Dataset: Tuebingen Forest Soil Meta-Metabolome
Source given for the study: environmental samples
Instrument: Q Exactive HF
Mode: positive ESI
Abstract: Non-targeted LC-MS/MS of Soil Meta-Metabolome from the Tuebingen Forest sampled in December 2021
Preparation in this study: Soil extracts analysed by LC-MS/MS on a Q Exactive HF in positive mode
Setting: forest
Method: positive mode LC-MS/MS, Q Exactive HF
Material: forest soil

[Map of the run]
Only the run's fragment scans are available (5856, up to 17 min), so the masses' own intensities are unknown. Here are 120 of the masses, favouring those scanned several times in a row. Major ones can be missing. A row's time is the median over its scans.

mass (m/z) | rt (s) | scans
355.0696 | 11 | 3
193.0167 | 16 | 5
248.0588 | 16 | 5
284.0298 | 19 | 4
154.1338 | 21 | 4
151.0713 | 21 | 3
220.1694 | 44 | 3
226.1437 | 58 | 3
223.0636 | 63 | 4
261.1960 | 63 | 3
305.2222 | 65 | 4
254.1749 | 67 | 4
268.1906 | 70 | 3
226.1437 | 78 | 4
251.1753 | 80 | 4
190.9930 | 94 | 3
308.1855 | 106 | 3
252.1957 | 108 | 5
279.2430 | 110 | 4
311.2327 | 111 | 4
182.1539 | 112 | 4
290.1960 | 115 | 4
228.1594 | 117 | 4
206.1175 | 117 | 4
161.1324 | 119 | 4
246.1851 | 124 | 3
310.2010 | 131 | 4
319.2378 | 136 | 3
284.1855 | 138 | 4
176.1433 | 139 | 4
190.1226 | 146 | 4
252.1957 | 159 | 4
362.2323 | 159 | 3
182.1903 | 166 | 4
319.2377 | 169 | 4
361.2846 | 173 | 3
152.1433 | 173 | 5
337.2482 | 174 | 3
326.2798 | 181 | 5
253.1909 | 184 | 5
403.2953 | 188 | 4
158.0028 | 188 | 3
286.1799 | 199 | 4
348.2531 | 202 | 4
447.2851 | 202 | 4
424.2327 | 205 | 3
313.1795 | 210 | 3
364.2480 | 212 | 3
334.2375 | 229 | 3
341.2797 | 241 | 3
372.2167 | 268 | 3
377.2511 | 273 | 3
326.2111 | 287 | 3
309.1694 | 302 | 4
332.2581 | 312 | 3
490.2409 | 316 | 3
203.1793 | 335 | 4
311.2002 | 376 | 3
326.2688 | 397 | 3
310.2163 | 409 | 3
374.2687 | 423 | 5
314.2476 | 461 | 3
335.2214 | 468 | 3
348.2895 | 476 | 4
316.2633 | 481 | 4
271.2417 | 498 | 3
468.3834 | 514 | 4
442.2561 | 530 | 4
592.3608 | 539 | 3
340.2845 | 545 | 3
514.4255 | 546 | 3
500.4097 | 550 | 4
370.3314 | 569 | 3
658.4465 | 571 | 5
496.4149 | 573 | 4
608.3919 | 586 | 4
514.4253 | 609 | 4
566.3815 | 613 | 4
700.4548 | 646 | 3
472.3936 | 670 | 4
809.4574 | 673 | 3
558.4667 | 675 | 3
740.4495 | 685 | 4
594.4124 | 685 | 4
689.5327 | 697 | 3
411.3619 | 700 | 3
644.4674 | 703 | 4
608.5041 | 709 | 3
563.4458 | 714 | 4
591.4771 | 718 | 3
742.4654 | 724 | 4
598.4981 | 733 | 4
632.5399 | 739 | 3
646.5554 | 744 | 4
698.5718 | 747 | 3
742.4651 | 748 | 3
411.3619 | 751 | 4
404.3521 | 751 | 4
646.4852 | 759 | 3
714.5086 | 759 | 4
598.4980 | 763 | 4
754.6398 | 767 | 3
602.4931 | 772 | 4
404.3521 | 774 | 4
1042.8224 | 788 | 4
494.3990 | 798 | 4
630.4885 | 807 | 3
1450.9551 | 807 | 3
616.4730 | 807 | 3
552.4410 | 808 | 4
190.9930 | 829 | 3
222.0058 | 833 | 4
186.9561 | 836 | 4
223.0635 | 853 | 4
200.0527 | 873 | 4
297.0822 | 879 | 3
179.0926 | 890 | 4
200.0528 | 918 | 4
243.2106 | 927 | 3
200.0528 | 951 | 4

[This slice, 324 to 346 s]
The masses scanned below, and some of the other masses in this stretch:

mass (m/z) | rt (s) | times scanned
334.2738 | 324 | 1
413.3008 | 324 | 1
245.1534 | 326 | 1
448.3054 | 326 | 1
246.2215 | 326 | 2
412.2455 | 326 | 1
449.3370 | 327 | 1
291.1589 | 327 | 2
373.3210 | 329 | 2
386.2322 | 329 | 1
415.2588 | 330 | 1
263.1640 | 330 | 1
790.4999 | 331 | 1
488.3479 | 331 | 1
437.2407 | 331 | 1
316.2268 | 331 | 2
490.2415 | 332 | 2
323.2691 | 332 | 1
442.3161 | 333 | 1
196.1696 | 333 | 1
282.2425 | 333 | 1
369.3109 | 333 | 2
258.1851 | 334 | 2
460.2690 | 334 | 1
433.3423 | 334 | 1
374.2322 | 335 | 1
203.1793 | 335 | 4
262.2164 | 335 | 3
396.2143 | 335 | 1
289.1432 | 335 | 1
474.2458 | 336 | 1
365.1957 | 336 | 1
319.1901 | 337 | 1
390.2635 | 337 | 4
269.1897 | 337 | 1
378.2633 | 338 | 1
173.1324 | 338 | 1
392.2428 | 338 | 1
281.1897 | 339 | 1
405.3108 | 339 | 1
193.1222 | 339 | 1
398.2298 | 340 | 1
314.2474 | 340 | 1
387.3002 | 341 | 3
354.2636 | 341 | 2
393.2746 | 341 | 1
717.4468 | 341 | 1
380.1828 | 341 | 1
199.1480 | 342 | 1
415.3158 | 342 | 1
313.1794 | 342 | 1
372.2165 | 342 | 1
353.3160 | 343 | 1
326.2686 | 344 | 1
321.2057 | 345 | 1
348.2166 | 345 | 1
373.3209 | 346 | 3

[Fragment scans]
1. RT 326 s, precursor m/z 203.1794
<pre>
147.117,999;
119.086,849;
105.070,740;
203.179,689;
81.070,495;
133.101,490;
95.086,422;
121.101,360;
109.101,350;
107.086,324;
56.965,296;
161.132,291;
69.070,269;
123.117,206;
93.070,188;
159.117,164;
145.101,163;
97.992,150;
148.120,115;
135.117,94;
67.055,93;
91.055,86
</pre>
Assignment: Composition C15H23+; not identified further. Estimated probability 1.00.
Annotated peaks:
203.179 precursor
119.086 C9H11+
109.101 C8H13+
107.086 C8H11+
105.070 C8H9+
95.086 C7H11+
93.070 C7H9+
91.055 C7H7+
81.070 C6H9+
69.070 C5H9+
67.055 C5H7+

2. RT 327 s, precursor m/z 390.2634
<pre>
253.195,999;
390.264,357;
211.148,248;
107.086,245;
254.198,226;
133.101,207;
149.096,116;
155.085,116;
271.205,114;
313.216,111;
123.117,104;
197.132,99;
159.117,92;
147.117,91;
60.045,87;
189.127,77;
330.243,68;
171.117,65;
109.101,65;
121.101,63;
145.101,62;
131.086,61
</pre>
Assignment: Composition C23H36NO4+; not identified further. Estimated probability 1.00.
Annotated peaks:
390.264 precursor
330.243 C21H32NO2+
313.216 C21H29O2+
271.205 C19H27O+
253.195 C19H25+
211.148 C16H19+
197.132 C15H17+
189.127 C13H17O+
155.085 C12H11+
149.096 C10H13O+
109.101 C8H13+
107.086 C8H11+
60.045 C2H6NO+

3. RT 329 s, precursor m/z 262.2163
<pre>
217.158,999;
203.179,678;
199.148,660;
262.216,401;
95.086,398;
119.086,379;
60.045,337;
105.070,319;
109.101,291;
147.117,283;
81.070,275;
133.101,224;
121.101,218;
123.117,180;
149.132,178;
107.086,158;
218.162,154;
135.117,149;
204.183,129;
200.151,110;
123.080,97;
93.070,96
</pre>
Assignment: Composition C17H28NO+; not identified further. Estimated probability 0.93.
Annotated peaks:
262.216 precursor
217.158 C15H21O+
203.179 C15H23+
199.148 C15H19+
123.080 C8H11O+
119.086 C9H11+
109.101 C8H13+
107.086 C8H11+
105.070 C8H9+
95.086 C7H11+
93.070 C7H9+
81.070 C6H9+
60.045 C2H6NO+

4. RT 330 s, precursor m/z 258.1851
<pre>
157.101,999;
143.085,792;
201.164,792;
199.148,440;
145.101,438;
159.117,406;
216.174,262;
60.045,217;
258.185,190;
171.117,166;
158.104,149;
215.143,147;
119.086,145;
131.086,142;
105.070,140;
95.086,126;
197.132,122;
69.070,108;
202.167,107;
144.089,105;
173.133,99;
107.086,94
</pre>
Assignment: Composition C17H24NO+; not identified further. Estimated probability 0.93.
Annotated peaks:
258.185 precursor
216.174 C15H22N+
215.143 C15H19O+
201.164 C15H21+
199.148 C15H19+
197.132 C15H17+
143.085 C11H11+
119.086 C9H11+
107.086 C8H11+
105.070 C8H9+
95.086 C7H11+
69.070 C5H9+
60.045 C2H6NO+

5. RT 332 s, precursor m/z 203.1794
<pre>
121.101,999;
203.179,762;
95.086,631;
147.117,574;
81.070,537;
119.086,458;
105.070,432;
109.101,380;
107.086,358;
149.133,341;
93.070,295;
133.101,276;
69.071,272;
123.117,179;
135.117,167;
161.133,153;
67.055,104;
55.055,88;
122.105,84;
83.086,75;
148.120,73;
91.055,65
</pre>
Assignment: Composition C15H23+; not identified further. Estimated probability 1.00.
Annotated peaks:
203.179 precursor
119.086 C9H11+
109.101 C8H13+
107.086 C8H11+
105.070 C8H9+
95.086 C7H11+
93.070 C7H9+
91.055 C7H7+
83.086 C6H11+
81.070 C6H9+
69.071 C5H9+
67.055 C5H7+
55.055 C4H7+

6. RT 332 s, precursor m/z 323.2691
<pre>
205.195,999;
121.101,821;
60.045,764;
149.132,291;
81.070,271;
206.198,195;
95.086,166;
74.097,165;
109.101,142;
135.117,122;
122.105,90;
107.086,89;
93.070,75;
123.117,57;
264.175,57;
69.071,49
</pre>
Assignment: Composition C19H35N2O2+; not identified further. Another ion of the same compound would help confirm this. Estimated probability 0.93.
Annotated peaks:
205.195 C15H25+
109.101 C8H13+
107.086 C8H11+
95.086 C7H11+
93.070 C7H9+
81.070 C6H9+
74.097 C4H12N+
69.071 C5H9+
60.045 C2H6NO+

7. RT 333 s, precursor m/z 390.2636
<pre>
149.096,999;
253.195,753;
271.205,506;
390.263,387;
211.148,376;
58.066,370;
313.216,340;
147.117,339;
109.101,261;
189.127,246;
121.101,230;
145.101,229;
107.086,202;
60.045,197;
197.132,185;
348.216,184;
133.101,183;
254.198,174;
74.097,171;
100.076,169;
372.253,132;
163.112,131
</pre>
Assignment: Composition C23H36NO4+; not identified further. Estimated probability 0.99.
Annotated peaks:
390.263 precursor
372.253 C23H34NO3+
313.216 C21H29O2+
271.205 C19H27O+
253.195 C19H25+
211.148 C16H19+
197.132 C15H17+
189.127 C13H17O+
163.112 C11H15O+
149.096 C10H13O+
109.101 C8H13+
107.086 C8H11+
100.076 C5H10NO+
74.097 C4H12N+
60.045 C2H6NO+
58.066 C3H8N+

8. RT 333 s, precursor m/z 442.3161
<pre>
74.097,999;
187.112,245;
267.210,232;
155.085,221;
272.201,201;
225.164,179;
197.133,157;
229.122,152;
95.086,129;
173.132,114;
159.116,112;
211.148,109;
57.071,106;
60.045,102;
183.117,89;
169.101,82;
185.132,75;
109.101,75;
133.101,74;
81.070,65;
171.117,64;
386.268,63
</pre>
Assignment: Tentative composition C24H44NO6+. Estimated probability 0.60.
Annotated peaks:
229.122 C15H17O2+
225.164 C17H21+
211.148 C16H19+
197.133 C15H17+
187.112 C13H15O+
183.117 C14H15+
169.101 C13H13+
155.085 C12H11+
109.101 C8H13+
95.086 C7H11+
81.070 C6H9+
74.097 C4H12N+
60.045 C2H6NO+
57.071 C4H9+

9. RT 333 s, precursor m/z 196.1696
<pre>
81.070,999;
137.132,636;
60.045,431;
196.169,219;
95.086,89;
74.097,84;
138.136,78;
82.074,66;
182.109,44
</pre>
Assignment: Likely formula C12H21NO ([M+H]+, ion C12H22NO+). Estimated probability 0.98.
Annotated peaks:
196.169 precursor
137.132 C10H17+
95.086 C7H11+
81.070 C6H9+
74.097 C4H12N+
60.045 C2H6NO+
Chance of each structure for C12H21NO [M+H]+:
N-(2,3,3-trimethyl-2-bicyclo[2.2.1]heptanyl)acetamide, CC(=O)NC1(C)C2CCC(C2)C1(C)C (33%)
N-[2-(4-methylcyclohex-3-en-1-yl)propan-2-yl]acetamide, CC(=O)NC(C)(C)C1CC=C(C)CC1 (7%)
N-(1,3,3-trimethyl-2-bicyclo[2.2.1]heptanyl)acetamide, CC(=O)NC1C2(C)CCC(C2)C1(C)C (5%)
N-(1,7,7-trimethyl-2-bicyclo[2.2.1]heptanyl)acetamide, CC(=O)NC1CC2CCC1(C)C2(C)C (5%)
CC(=O)NC12CCC(C1)C(C)(C)C2C (4%)
something else (46%)

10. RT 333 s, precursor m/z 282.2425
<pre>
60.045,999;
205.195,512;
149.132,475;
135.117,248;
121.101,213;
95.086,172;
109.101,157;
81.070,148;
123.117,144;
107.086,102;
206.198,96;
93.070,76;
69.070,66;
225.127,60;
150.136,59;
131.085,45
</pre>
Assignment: Composition C17H32NO2+; not identified further. Estimated probability 1.00.
Annotated peaks:
205.195 C15H25+
109.101 C8H13+
107.086 C8H11+
95.086 C7H11+
93.070 C7H9+
81.070 C6H9+
69.070 C5H9+

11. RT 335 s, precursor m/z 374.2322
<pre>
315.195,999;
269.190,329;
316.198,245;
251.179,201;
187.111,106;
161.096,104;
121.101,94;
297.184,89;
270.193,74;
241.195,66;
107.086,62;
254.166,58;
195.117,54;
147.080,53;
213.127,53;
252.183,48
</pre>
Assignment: Tentative composition C22H32NO4+. Estimated probability 0.79.
Annotated peaks:
315.195 C20H27O3+
297.184 C20H25O2+
269.190 C19H25O+
251.179 C19H23+
241.195 C18H25+
213.127 C15H17O+
195.117 C15H15+
187.111 C13H15O+
161.096 C11H13O+
147.080 C10H11O+
107.086 C8H11+

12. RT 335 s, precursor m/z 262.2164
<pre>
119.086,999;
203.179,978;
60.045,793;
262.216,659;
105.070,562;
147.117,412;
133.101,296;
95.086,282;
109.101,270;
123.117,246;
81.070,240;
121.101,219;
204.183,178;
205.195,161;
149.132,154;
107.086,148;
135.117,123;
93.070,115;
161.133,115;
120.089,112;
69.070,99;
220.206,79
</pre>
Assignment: Composition C17H28NO+; not identified further. Estimated probability 0.99.
Annotated peaks:
262.216 precursor
220.206 C15H26N+
205.195 C15H25+
203.179 C15H23+
119.086 C9H11+
109.101 C8H13+
107.086 C8H11+
105.070 C8H9+
95.086 C7H11+
93.070 C7H9+
81.070 C6H9+
69.070 C5H9+
60.045 C2H6NO+

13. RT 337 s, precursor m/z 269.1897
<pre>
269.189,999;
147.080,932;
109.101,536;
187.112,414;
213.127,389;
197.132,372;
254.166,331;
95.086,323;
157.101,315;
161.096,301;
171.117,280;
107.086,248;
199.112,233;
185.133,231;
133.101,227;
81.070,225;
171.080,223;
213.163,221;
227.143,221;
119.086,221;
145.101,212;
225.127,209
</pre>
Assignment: Composition C19H25O+; not identified further. Estimated probability 1.00.
Annotated peaks:
269.189 precursor
254.166 C18H22O+•
227.143 C16H19O+
225.127 C16H17O+
213.163 C16H21+
213.127 C15H17O+
199.112 C14H15O+
197.132 C15H17+
187.112 C13H15O+
171.080 C12H11O+
161.096 C11H13O+
147.080 C10H11O+
119.086 C9H11+
109.101 C8H13+
107.086 C8H11+
95.086 C7H11+
81.070 C6H9+

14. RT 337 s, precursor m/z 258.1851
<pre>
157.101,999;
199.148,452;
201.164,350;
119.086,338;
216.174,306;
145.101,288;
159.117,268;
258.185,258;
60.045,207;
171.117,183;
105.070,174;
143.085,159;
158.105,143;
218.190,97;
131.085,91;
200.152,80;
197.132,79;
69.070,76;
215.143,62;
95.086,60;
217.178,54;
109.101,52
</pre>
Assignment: Composition C17H24NO+; not identified further. Estimated probability 0.93.
Annotated peaks:
258.185 precursor
216.174 C15H22N+
215.143 C15H19O+
201.164 C15H21+
199.148 C15H19+
197.132 C15H17+
143.085 C11H11+
119.086 C9H11+
109.101 C8H13+
105.070 C8H9+
95.086 C7H11+
69.070 C5H9+
60.045 C2H6NO+

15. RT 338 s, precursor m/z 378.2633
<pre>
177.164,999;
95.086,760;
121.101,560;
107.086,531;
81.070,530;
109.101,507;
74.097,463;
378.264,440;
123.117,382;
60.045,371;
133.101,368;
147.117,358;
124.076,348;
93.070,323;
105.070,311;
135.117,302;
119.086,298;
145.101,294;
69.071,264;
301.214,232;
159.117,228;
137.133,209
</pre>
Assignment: Composition C22H36NO4+; not identified further. Estimated probability 0.98.
Annotated peaks:
378.264 precursor
177.164 C13H21+
137.133 C10H17+
124.076 C7H10NO+
119.086 C9H11+
109.101 C8H13+
107.086 C8H11+
105.070 C8H9+
95.086 C7H11+
93.070 C7H9+
81.070 C6H9+
74.097 C4H12N+
69.071 C5H9+
60.045 C2H6NO+

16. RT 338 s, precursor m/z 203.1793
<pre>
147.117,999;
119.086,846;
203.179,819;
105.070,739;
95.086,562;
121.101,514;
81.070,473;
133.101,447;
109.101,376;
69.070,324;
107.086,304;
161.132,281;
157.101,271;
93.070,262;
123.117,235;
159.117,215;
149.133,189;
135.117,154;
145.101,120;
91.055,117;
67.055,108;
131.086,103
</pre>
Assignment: Composition C15H23+; not identified further. Estimated probability 1.00.
Annotated peaks:
203.179 precursor
119.086 C9H11+
109.101 C8H13+
107.086 C8H11+
105.070 C8H9+
95.086 C7H11+
93.070 C7H9+
91.055 C7H7+
81.070 C6H9+
69.070 C5H9+
67.055 C5H7+

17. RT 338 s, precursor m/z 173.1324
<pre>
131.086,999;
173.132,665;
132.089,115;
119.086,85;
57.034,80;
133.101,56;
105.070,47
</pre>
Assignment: Composition C13H17+; not identified further. Estimated probability 0.97.
Annotated peaks:
119.086 C9H11+
105.070 C8H9+

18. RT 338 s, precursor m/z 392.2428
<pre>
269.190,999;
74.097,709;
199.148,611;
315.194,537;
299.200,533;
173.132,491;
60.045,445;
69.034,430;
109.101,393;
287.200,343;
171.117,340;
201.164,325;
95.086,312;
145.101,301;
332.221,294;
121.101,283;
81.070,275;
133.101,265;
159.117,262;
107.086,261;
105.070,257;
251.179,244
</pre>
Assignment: Composition C22H34NO5+; not identified further. Estimated probability 1.00.
Annotated peaks:
332.221 C20H30NO3+
287.200 C19H27O2+
269.190 C19H25O+
251.179 C19H23+
201.164 C15H21+
199.148 C15H19+
109.101 C8H13+
107.086 C8H11+
105.070 C8H9+
95.086 C7H11+
81.070 C6H9+
74.097 C4H12N+
69.034 C4H5O+
60.045 C2H6NO+

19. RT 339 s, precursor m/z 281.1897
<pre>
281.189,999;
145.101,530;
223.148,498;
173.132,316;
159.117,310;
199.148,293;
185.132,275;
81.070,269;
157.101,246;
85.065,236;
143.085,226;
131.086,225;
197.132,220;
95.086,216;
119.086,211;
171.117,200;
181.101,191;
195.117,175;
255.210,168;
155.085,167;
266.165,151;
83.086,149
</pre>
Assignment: Composition C20H25O+; not identified further. Estimated probability 1.00.
Annotated peaks:
281.189 precursor
223.148 C17H19+
199.148 C15H19+
197.132 C15H17+
195.117 C15H15+
181.101 C14H13+
155.085 C12H11+
143.085 C11H11+
119.086 C9H11+
95.086 C7H11+
85.065 C5H9O+
83.086 C6H11+
81.070 C6H9+

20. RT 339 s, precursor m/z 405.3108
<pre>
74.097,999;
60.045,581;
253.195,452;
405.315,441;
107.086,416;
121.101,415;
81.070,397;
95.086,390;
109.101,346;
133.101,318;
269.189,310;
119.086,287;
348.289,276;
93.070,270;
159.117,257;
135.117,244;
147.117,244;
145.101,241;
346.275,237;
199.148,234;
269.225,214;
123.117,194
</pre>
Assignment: Composition C24H41N2O3+; not identified further. Another ion of the same compound would help confirm this. Estimated probability 0.98.
Annotated peaks:
405.315 precursor
348.289 C22H38NO2+
346.275 C22H36NO2+
199.148 C15H19+
119.086 C9H11+
109.101 C8H13+
107.086 C8H11+
95.086 C7H11+
93.070 C7H9+
81.070 C6H9+
74.097 C4H12N+
60.045 C2H6NO+

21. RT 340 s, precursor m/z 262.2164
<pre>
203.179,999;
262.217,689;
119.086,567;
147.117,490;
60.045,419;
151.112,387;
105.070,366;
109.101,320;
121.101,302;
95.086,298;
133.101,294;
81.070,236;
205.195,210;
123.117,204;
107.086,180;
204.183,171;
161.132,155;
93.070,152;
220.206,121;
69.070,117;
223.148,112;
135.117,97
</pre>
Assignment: Composition C17H28NO+; not identified further. Estimated probability 0.99.
Annotated peaks:
262.217 precursor
220.206 C15H26N+
205.195 C15H25+
203.179 C15H23+
151.112 C10H15O+
119.086 C9H11+
109.101 C8H13+
107.086 C8H11+
105.070 C8H9+
95.086 C7H11+
93.070 C7H9+
81.070 C6H9+
69.070 C5H9+
60.045 C2H6NO+

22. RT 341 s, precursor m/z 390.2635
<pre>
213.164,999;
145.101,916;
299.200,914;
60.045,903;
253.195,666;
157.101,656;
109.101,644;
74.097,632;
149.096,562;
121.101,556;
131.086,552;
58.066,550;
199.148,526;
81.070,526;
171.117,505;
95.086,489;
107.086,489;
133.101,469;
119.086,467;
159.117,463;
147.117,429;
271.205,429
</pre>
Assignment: Composition C23H36NO4+; not identified further. Estimated probability 0.99.
Annotated peaks:
299.200 C20H27O2+
271.205 C19H27O+
253.195 C19H25+
213.164 C16H21+
199.148 C15H19+
149.096 C10H13O+
119.086 C9H11+
109.101 C8H13+
107.086 C8H11+
95.086 C7H11+
81.070 C6H9+
74.097 C4H12N+
60.045 C2H6NO+
58.066 C3H8N+

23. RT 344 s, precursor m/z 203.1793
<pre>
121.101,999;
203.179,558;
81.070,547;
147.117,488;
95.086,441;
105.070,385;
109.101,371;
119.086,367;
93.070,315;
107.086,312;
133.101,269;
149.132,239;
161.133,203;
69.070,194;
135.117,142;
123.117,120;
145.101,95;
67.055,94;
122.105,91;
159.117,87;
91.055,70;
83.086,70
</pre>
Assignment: Composition C15H23+; not identified further. Estimated probability 1.00.
Annotated peaks:
203.179 precursor
119.086 C9H11+
109.101 C8H13+
107.086 C8H11+
105.070 C8H9+
95.086 C7H11+
93.070 C7H9+
91.055 C7H7+
83.086 C6H11+
81.070 C6H9+
69.070 C5H9+
67.055 C5H7+

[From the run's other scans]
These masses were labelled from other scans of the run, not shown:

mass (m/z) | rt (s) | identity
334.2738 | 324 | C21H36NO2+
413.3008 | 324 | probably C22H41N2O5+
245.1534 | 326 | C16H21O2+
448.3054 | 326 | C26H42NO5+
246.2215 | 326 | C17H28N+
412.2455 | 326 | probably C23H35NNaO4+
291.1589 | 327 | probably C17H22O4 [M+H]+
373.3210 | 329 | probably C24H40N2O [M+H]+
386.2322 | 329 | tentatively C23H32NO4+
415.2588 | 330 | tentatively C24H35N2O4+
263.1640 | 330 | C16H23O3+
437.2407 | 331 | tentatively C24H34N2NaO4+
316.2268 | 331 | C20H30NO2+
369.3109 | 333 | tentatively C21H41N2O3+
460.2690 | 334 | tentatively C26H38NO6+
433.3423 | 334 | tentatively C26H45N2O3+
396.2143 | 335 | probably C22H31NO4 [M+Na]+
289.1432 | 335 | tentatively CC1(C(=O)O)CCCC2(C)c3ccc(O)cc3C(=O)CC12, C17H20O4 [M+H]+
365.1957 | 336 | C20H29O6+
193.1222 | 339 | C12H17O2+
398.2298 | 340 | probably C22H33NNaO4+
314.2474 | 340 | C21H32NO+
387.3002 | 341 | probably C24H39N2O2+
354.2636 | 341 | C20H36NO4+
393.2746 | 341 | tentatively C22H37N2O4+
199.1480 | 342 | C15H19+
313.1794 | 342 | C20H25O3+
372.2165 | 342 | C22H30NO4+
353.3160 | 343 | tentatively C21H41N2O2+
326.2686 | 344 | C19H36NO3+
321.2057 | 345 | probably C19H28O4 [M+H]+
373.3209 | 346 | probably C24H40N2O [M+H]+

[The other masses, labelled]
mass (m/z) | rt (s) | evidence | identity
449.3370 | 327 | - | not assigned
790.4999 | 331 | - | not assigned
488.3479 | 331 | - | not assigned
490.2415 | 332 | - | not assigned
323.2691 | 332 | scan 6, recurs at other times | probably C19H35N2O2+ (perhaps background, or a peak's tail)
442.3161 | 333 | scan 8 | tentatively C24H44NO6+
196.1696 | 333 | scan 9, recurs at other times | probably C12H21NO [M+H]+ (perhaps background, or a peak's tail)
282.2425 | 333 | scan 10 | C17H32NO2+
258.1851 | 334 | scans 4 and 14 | C17H24NO+
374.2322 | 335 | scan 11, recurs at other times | tentatively C22H32NO4+ (perhaps background, or a peak's tail)
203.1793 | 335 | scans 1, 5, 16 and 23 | C15H23+
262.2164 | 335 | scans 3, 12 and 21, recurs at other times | C17H28NO+ (perhaps background, or a peak's tail)
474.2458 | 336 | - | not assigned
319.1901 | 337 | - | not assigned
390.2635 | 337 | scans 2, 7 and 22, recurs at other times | C23H36NO4+ (perhaps background, or a peak's tail)
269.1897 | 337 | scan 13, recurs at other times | C19H25O+ (perhaps background, or a peak's tail)
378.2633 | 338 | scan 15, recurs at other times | C22H36NO4+ (perhaps background, or a peak's tail)
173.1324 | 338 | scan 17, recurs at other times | C13H17+ (perhaps background, or a peak's tail)
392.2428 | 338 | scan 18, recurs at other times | C22H34NO5+ (perhaps background, or a peak's tail)
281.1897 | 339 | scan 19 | C20H25O+
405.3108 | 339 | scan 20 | probably C24H41N2O3+
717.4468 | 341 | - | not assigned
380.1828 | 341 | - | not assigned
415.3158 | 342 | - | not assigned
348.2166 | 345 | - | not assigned